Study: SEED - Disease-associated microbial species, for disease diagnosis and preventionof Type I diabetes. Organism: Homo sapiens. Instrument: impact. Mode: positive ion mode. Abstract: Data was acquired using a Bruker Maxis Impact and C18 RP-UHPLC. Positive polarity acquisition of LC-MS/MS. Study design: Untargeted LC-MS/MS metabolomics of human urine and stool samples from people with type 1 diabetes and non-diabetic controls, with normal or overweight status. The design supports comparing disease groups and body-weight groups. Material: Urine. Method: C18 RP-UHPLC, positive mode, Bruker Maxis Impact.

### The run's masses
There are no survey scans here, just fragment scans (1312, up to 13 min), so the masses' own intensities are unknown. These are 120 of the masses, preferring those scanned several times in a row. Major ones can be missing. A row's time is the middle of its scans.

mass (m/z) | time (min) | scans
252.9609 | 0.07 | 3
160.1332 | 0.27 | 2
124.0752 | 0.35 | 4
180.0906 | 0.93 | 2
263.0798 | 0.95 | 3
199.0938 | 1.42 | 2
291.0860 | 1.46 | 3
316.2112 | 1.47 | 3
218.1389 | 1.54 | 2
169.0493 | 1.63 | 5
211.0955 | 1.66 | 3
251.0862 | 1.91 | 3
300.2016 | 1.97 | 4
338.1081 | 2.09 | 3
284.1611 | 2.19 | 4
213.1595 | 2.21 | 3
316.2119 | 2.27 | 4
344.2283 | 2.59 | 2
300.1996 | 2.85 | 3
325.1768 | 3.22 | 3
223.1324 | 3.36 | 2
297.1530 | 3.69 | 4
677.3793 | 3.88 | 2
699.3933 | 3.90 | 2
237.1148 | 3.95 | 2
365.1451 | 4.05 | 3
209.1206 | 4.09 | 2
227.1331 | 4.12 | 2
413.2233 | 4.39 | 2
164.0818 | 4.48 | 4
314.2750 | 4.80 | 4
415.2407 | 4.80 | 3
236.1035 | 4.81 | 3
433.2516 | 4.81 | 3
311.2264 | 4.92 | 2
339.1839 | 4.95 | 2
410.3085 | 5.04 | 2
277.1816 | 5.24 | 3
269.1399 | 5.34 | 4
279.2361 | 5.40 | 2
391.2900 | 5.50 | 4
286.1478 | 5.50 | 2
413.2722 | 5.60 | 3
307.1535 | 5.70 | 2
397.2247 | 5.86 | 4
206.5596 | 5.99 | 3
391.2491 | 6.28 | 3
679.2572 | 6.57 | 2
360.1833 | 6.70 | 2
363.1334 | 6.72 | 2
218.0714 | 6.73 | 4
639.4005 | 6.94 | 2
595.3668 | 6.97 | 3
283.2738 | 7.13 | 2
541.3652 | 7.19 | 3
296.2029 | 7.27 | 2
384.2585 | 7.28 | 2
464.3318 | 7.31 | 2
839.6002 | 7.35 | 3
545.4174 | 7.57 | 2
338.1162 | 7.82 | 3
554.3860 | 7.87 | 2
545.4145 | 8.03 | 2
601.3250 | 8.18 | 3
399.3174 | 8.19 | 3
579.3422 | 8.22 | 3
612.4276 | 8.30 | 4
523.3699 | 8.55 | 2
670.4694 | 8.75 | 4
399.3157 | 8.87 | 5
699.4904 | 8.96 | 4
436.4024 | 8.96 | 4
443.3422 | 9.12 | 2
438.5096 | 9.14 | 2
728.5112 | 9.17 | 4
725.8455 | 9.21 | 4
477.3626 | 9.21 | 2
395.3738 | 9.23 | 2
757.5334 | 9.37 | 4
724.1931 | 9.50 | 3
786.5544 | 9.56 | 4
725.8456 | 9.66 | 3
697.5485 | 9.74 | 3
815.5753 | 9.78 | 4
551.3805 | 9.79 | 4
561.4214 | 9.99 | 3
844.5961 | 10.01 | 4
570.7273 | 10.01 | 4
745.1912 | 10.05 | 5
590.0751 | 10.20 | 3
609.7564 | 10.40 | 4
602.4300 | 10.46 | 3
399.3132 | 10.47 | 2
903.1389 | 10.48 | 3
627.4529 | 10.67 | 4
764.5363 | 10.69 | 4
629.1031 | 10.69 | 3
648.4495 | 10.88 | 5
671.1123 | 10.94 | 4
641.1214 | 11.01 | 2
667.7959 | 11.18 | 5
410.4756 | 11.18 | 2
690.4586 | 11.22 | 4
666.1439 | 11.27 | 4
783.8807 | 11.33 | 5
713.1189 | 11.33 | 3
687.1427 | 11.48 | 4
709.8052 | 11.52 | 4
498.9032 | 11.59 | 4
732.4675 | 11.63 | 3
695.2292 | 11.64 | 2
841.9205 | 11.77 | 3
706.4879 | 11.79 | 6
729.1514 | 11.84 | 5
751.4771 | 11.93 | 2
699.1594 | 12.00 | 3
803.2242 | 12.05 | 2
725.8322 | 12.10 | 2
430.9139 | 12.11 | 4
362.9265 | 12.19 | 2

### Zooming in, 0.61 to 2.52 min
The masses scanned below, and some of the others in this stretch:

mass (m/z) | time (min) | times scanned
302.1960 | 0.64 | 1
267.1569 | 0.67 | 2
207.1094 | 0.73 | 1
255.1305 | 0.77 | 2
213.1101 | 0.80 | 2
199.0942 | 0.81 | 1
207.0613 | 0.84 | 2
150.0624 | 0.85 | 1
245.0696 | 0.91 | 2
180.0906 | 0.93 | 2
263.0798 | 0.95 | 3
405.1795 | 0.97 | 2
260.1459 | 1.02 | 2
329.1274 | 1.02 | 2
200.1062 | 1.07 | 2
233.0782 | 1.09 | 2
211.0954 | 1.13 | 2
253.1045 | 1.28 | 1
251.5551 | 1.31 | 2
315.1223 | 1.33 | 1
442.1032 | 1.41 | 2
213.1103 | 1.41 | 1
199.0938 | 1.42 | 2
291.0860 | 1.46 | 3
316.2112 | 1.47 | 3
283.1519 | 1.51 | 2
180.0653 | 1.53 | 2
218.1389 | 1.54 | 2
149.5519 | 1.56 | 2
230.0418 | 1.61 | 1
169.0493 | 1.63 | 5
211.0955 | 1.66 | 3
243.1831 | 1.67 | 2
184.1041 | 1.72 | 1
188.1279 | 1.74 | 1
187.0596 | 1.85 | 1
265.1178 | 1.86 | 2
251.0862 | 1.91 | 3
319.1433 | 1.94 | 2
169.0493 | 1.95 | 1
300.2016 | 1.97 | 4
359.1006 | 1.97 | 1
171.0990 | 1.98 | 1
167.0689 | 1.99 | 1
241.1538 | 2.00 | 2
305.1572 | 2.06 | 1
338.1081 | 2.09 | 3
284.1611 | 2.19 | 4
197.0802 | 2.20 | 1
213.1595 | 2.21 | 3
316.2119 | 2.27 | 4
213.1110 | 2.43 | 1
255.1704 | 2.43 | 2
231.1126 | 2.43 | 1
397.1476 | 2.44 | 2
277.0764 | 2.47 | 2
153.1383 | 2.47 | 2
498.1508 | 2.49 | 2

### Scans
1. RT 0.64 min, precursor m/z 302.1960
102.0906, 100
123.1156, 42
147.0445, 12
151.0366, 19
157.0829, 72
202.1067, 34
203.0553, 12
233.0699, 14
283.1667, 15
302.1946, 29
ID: A weak lead: CAR 8:1;O, C15H27NO5, [M+H]+. A better scan would help confirm this.
Peak formulas, by exact mass:
302.1946 precursor
202.1067 C9H16NO4+ loss of C6H12O
147.0445 C9H7O2+
123.1156 C9H15+ loss of C6H13NO5
102.0906 C5H12NO+

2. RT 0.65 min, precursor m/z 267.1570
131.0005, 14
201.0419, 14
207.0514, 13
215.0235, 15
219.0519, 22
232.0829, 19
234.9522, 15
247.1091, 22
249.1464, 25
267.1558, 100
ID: Neutral losses: H2O to 249.1464. Formula: undetermined. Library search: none.

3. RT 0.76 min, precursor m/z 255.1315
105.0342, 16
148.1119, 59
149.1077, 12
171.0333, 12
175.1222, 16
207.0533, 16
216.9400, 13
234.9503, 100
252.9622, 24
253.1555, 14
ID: Best ion formula, uncertain: C12H19N2O4+. A better scan would help confirm this. Much of the strong signal is not assigned to this ion.

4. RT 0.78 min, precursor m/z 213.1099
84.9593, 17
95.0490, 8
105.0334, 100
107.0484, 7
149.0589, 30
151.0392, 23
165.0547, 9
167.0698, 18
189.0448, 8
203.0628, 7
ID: Ranked ion formulas (unconfirmed): C11H17O4+ 0.17. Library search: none.

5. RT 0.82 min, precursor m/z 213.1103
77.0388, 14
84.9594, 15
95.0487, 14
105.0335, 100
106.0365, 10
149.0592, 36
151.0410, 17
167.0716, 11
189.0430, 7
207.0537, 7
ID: Ranked ion formulas (unconfirmed): C11H17O4+ 0.19. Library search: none.

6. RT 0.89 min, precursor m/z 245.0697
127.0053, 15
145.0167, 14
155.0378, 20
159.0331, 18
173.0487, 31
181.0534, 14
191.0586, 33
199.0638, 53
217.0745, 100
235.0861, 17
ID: Neutral losses: CO to 217.0745, CH2O2 to 199.0638, CH2O2 + H2O to 181.0534. Ranked ion formulas (unconfirmed): C8H13N4O3S+ 0.24; C10H14ClN2O3+ 0.11. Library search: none.

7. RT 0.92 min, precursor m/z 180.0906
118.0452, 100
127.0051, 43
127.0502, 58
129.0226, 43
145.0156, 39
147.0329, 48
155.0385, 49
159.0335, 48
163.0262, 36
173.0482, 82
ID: Likely calcium adduct ion: CaC5H18NO3+.

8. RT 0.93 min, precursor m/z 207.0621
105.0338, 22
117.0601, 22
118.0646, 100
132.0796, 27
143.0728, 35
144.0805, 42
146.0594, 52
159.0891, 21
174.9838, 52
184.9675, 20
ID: Formula: undetermined. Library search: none.

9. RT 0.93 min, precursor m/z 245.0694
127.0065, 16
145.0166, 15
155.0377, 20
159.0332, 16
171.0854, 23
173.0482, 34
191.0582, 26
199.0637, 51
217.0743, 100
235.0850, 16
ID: Reads as metal adduct ion. A better scan would help confirm this.

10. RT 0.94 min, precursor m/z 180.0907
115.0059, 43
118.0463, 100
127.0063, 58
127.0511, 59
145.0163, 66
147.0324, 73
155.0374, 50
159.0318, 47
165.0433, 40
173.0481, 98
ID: Likely calcium adduct ion: CaC5H18NO3+.

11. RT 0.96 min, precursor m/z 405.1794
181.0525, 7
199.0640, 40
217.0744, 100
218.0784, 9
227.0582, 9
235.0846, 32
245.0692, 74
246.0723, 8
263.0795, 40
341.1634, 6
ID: Ranked ion formulas (unconfirmed): C19H25N4O6+ 0.09. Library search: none.

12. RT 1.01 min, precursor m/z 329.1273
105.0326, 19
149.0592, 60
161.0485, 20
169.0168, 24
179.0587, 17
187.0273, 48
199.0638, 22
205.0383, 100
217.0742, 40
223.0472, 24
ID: Reads as metal adduct ion.

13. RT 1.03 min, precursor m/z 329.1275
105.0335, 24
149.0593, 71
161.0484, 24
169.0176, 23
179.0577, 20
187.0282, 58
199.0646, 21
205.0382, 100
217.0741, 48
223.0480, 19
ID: Reads as metal adduct ion.

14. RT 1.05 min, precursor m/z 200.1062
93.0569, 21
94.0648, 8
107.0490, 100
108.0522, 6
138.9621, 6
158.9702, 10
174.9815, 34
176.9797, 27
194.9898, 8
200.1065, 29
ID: Likely formula C13H13NO ([M+H]+, ion C13H14NO+).
Ranked candidates for C13H13NO [M+H]+:
4-(2-pyridin-2-ylethyl)phenol, Oc1ccc(CCc2ccccn2)cc1: 0.15
not listed: 0.85
Peak formulas, by exact mass:
200.1065 precursor
107.0490 C7H7O+ loss of C6H7N
94.0648 C6H8N+ loss of C7H6O

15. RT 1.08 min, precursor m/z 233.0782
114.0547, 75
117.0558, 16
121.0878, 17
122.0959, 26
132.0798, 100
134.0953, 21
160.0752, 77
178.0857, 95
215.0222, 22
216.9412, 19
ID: Best ion formula, uncertain: C11H14NaO4+. Another ion of the same compound would help confirm this. Much of the strong signal is not assigned to this ion.

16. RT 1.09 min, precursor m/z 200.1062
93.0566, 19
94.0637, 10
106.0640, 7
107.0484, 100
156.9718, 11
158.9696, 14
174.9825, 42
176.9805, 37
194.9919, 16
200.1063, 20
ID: Likely formula C13H13NO ([M+H]+, ion C13H14NO+).
Ranked candidates for C13H13NO [M+H]+:
4-(2-pyridin-2-ylethyl)phenol, Oc1ccc(CCc2ccccn2)cc1: 0.15
not listed: 0.85
Peak formulas, by exact mass:
200.1063 precursor
107.0484 C7H7O+ loss of C6H7N
106.0640 C7H8N+ loss of C6H6O
94.0637 C6H8N+ loss of C7H6O

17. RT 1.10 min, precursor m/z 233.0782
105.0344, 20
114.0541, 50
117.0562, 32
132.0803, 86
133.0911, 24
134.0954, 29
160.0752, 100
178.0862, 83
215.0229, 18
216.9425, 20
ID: Best ion formula, uncertain: C11H14NaO4+. Another ion of the same compound would help confirm this. Much of the strong signal is not assigned to this ion.

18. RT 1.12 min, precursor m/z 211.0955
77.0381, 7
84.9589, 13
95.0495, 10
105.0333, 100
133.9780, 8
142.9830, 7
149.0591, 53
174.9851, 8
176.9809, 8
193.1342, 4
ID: Tentatively 2-(2-Hydroxyethoxy)ethyl benzoate, O=C(OCCOCCO)c1ccccc1 (C11H14O4, [M+H]+). Likely class: Benzene and substituted derivatives. A better scan would help confirm this.
Ranked candidates for C11H14O4 [M+H]+:
2-(2-Hydroxyethoxy)ethyl benzoate, O=C(OCCOCCO)c1ccccc1: 0.68
not listed: 0.32
Peak formulas, by exact mass:
149.0591 C9H9O2+ loss of C2H6O2
105.0333 C7H5O+ loss of C4H10O3
95.0495 C6H7O+ loss of C5H8O3
77.0381 C6H5+ loss of C5H10O4

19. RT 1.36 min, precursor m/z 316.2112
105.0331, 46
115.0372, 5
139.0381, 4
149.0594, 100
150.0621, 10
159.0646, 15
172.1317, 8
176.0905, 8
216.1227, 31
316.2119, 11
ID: Tentatively COC(=O)CCC(=O)OCCN1C(C)(C)CC(O)CC1(C)C or a related isomer (C16H29NO5, [M+H]+).
Ranked candidates for C16H29NO5 [M+H]+:
COC(=O)CCC(=O)OCCN1C(C)(C)CC(O)CC1(C)C: 0.41
C=C(CC(=O)OC)OOCCN1C(C)(C)CC(O)CC1(C)C: 0.07
COC(=O)CCC(=O)OCCN1C(C)(C)CCC(O)C1(C)C: 0.05
not listed: 0.47
Peak formulas, by exact mass:
316.2119 precursor
216.1227 C10H18NO4+ loss of C6H12O
176.0905 C7H14NO4+ loss of C9H16O
172.1317 C9H18NO2+ loss of C7H12O3
159.0646 C7H11O4+ loss of C9H19NO
149.0594 C9H9O2+
139.0381 C7H7O3+
105.0331 C7H5O+

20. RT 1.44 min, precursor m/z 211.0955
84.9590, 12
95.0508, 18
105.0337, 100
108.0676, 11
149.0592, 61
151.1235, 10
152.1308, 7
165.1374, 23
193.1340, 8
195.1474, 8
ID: Best ion formula, uncertain: C11H15O4+.
Ranked candidates for C11H14O4 [M+H]+:
2-(2-Hydroxyethoxy)ethyl benzoate, O=C(OCCOCCO)c1ccccc1: 0.32
not listed: 0.68
Peak formulas, by exact mass:
149.0592 C9H9O2+ loss of C2H6O2
105.0337 C7H5O+ loss of C4H10O3
95.0508 C6H7O+ loss of C5H8O3

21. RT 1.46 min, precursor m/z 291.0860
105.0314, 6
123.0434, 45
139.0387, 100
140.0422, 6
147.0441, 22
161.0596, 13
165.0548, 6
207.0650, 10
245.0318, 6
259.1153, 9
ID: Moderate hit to epicatechin, Oc1cc(O)c2c(c1)OC(c1ccc(O)c(O)c1)C(O)C2; C15H14O6 as [M+H]+. The formula is firmer than the structure. Could also be 3`,4,4`,5,7-Pentahydroxyflavan (Oc1cc(O)c2c(c1)OC(c1ccc(O)c(O)c1)CC2O).
Peak formulas, by exact mass:
207.0650 C11H11O4+ loss of C4H4O2
165.0548 C9H9O3+ loss of C6H6O3
161.0596 C10H9O2+ loss of C5H6O4
147.0441 C9H7O2+ loss of C6H8O4
139.0387 C7H7O3+ loss of C8H8O3
123.0434 C7H7O2+ loss of C8H8O4

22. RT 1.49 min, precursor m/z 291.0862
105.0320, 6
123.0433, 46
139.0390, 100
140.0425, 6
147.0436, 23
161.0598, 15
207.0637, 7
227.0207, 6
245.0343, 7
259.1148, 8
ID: C15H14O6, [M+H]+: epicatechin or an isomer (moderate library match). Oc1cc(O)c2c(c1)OC(c1ccc(O)c(O)c1)C(O)C2 The isomer 3`,4,4`,5,7-Pentahydroxyflavan (Oc1cc(O)c2c(c1)OC(c1ccc(O)c(O)c1)CC2O) fits about as well.
Peak formulas, by exact mass:
207.0637 C11H11O4+ loss of C4H4O2
161.0598 C10H9O2+ loss of C5H6O4
147.0436 C9H7O2+ loss of C6H8O4
139.0390 C7H7O3+ loss of C8H8O3
123.0433 C7H7O2+ loss of C8H8O4

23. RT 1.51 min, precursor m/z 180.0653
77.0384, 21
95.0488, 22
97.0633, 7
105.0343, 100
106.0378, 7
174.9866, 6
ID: Ion formula C9H10NO3+; adduct and structure open. Likely class: Benzene and substituted derivatives.
Peak formulas, by exact mass:
105.0343 C7H5O+ loss of C2H5NO2
97.0633 C6H9O+ loss of C3HNO2
95.0488 C6H7O+ loss of C3H3NO2
77.0384 C6H5+ loss of C3H5NO3

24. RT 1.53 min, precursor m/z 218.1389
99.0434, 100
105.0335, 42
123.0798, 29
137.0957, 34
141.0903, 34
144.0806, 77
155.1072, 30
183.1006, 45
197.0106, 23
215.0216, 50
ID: Likely formula C10H16O4 ([M+NH4]+, ion C10H20NO4+).
Ranked candidates for C10H16O4 [M+NH4]+:
6,9-dioxo-decanoic acid, CC(=O)CCC(=O)CCCCC(=O)O: 0.32
4-acetyl-4-hydroxyoctane-2,7-dione, CC(=O)CCC(O)(CC(C)=O)C(C)=O: 0.03
not listed: 0.65
Peak formulas, by exact mass:
183.1006 C10H15O3+ loss of H2O + NH3
155.1072 C9H15O2+ loss of CH5NO2
141.0903 C8H13O2+ loss of C2H7NO2
137.0957 C9H13O+
123.0798 C8H11O+
105.0335 C7H5O+
99.0434 C5H7O2+ loss of C5H13NO2

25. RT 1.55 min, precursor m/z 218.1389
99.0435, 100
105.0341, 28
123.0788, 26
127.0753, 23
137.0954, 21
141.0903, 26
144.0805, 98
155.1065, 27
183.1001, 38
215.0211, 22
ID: Likely formula C10H16O4 ([M+NH4]+, ion C10H20NO4+).
Ranked candidates for C10H16O4 [M+NH4]+:
6,9-dioxo-decanoic acid, CC(=O)CCC(=O)CCCCC(=O)O: 0.32
4-acetyl-4-hydroxyoctane-2,7-dione, CC(=O)CCC(O)(CC(C)=O)C(C)=O: 0.03
not listed: 0.65
Peak formulas, by exact mass:
183.1001 C10H15O3+ loss of H2O + NH3
155.1065 C9H15O2+ loss of CH5NO2
141.0903 C8H13O2+ loss of C2H7NO2
137.0954 C9H13O+
127.0753 C7H11O2+ loss of C3H9NO2
123.0788 C8H11O+
105.0341 C7H5O+
99.0435 C5H7O2+ loss of C5H13NO2

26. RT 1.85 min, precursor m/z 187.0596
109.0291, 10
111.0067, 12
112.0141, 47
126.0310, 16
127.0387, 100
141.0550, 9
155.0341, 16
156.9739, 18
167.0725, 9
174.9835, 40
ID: Likely formula C8H10O5 ([M+H]+, ion C8H11O5+).
Ranked candidates for C8H10O5 [M+H]+:
COC1=CC(=O)C(OC)(OC)C1=O (in silico): 0.09
COC1=CC(=O)C(O)C(OC)C1=O (in silico): 0.03
not listed: 0.88
Peak formulas, by exact mass:
155.0341 C7H7O4+ loss of CH4O
141.0550 C7H9O3+ loss of CH2O2
127.0387 C6H7O3+ loss of C2H4O2
111.0067 C5H3O3+ loss of C3H8O2
109.0291 C6H5O2+ loss of C2H6O3

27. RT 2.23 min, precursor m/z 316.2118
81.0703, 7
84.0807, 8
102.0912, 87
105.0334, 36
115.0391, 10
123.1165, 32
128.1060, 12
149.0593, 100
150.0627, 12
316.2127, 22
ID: Likely formula C16H29NO5 ([M+H]+, ion C16H30NO5+). Likely class: Fatty Acyls.
Ranked candidates for C16H29NO5 [M+H]+:
COC(=O)CCC(=O)OCCN1C(C)(C)CC(O)CC1(C)C: 0.21
COC(=O)CCC(=O)OC1CC(C)(C)N(CCO)C(C)(C)C1 (in silico): 0.06
not listed: 0.73
Peak formulas, by exact mass:
316.2127 precursor
149.0593 C9H9O2+
128.1060 C7H14NO+ loss of C9H16O4
123.1165 C9H15+ loss of C7H15NO5
115.0391 C5H7O3+
105.0334 C7H5O+
102.0912 C5H12NO+
84.0807 C5H10N+
81.0703 C6H9+

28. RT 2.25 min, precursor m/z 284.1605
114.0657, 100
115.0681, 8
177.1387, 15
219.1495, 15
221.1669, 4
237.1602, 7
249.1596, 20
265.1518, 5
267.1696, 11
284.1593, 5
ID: Ranked ion formulas (unconfirmed): C13H22N3O4+ 0.60. If right, neutral C13H21N3O4, [M+H]+. Assuming C13H22N3O4+: fragments: 177.1387 C11H17N2+, 114.0657 C4H8N3O+. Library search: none.

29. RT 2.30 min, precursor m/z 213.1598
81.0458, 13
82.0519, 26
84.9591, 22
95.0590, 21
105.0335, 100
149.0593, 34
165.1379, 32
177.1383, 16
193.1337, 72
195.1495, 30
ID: Likely formula C11H20N2O2 ([M+H]+, ion C11H21N2O2+).
Peak formulas, by exact mass:
195.1495 C11H19N2O+ loss of H2O
177.1383 C11H17N2+ loss of 2 H2O
165.1379 C10H17N2+ loss of CH4O2
105.0335 C7H5O+
95.0590 C5H7N2+ loss of C6H14O2
81.0458 C4H5N2+ loss of C7H16O2

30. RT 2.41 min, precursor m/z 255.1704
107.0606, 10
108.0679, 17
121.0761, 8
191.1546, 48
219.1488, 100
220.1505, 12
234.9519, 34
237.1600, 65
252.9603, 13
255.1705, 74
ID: Likely formula C13H22N2O3 ([M+H]+, ion C13H23N2O3+). Likely class: Hydroxy acids and derivatives.
Peak formulas, by exact mass:
255.1705 precursor
237.1600 C13H21N2O2+ loss of H2O
219.1488 C13H19N2O+ loss of 2 H2O
191.1546 C12H19N2+ loss of CH2O2 + H2O
121.0761 C7H9N2+ loss of C6H14O3
107.0606 C6H7N2+ loss of C7H16O3

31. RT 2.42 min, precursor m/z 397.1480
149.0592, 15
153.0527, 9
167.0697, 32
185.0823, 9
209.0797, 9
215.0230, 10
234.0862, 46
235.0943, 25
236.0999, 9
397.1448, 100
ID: Likely formula C17H26O9 ([M+Na]+, ion C17H26NaO9+).
Ranked candidates for C17H26O9 [M+Na]+:
Dihydrosyringin, COc1cc(CCCO)cc(OC)c1OC1OC(CO)C(O)C(O)C1O: 0.33
not listed: 0.67
Peak formulas, by exact mass:
397.1448 precursor
235.0943 C11H16NaO4+ loss of C6H10O5
185.0823 C9H13O4+
153.0527 C6H10NaO3+

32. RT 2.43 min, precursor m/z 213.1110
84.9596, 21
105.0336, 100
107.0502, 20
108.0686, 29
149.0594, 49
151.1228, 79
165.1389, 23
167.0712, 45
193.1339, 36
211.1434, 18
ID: Best ion formula, uncertain: C11H17O4+. A better scan would help confirm this. Much of the strong signal is not assigned to this ion.

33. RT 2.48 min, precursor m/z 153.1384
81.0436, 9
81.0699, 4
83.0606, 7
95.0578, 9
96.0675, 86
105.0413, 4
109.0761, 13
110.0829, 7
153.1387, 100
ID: Ion formula C9H17N2+; adduct and structure open. Likely class: Azoles.
Peak formulas, by exact mass:
153.1387 precursor
109.0761 C6H9N2+ loss of C3H8
83.0606 C4H7N2+ loss of C5H10
81.0699 C6H9+ loss of C3H8N2
81.0436 C4H5N2+ loss of C5H12

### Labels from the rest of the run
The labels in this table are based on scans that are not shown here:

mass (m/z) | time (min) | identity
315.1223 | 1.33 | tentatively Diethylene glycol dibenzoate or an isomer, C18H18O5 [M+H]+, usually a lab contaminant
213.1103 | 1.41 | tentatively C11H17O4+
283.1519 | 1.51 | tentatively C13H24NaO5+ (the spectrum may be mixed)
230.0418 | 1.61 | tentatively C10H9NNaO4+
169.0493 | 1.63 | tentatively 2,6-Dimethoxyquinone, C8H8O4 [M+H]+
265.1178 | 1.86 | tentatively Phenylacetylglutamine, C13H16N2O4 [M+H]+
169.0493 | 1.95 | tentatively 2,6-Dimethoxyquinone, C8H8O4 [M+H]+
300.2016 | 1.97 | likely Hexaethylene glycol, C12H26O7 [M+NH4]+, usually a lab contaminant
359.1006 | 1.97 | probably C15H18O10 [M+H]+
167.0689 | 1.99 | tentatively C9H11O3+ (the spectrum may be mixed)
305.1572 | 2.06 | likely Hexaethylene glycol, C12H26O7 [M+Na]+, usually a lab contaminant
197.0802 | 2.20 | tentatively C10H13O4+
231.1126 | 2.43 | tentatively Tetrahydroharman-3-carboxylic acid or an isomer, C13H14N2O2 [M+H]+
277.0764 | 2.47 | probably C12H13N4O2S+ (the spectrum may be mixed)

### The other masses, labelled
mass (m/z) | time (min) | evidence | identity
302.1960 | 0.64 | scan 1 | tentatively CAR 8:1;O, C15H27NO5 [M+H]+
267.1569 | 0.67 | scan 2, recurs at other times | unassigned (perhaps background, or a peak's tail)
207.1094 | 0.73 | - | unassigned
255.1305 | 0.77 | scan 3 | tentatively C12H19N2O4+ (the spectrum may be mixed)
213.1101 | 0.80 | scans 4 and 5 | unassigned
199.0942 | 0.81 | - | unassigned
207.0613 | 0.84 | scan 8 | unassigned
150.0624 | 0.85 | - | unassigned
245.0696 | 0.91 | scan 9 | probably a metal adduct ion
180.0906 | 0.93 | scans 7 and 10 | probably a calcium adduct ion
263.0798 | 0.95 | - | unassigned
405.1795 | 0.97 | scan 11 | unassigned
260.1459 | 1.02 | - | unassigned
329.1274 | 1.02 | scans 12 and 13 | probably a metal adduct ion
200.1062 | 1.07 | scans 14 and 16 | probably C13H13NO [M+H]+
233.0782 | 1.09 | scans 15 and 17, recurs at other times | tentatively C11H14NaO4+ (the spectrum may be mixed) (perhaps background, or a peak's tail)
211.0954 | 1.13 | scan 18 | tentatively 2-(2-Hydroxyethoxy)ethyl benzoate, C11H14O4 [M+H]+, usually a lab contaminant
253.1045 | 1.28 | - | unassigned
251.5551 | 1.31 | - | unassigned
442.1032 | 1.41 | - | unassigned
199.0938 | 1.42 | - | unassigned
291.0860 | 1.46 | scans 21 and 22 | tentatively epicatechin or an isomer, C15H14O6 [M+H]+
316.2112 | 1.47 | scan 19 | tentatively COC(=O)CCC(=O)OCCN1C(C)(C)CC(O)CC1(C)C or an isomer, C16H29NO5 [M+H]+, usually a lab contaminant
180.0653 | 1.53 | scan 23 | C9H10NO3+
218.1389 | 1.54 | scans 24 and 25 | probably C10H16O4 [M+NH4]+
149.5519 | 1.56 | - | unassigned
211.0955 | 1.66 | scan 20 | tentatively C11H15O4+
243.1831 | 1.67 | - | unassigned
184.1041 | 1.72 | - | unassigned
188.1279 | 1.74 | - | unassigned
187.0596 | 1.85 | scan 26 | probably C8H10O5 [M+H]+
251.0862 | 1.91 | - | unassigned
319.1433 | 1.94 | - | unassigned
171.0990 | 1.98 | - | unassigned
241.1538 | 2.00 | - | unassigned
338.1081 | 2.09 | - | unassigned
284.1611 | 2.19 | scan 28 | unassigned
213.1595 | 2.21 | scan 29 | probably C11H20N2O2 [M+H]+
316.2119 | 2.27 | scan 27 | probably C16H29NO5 [M+H]+
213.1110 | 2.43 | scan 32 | tentatively C11H17O4+ (the spectrum may be mixed)
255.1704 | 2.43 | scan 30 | probably C13H22N2O3 [M+H]+
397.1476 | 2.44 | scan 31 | probably C17H26O9 [M+Na]+
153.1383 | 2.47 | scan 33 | C9H17N2+
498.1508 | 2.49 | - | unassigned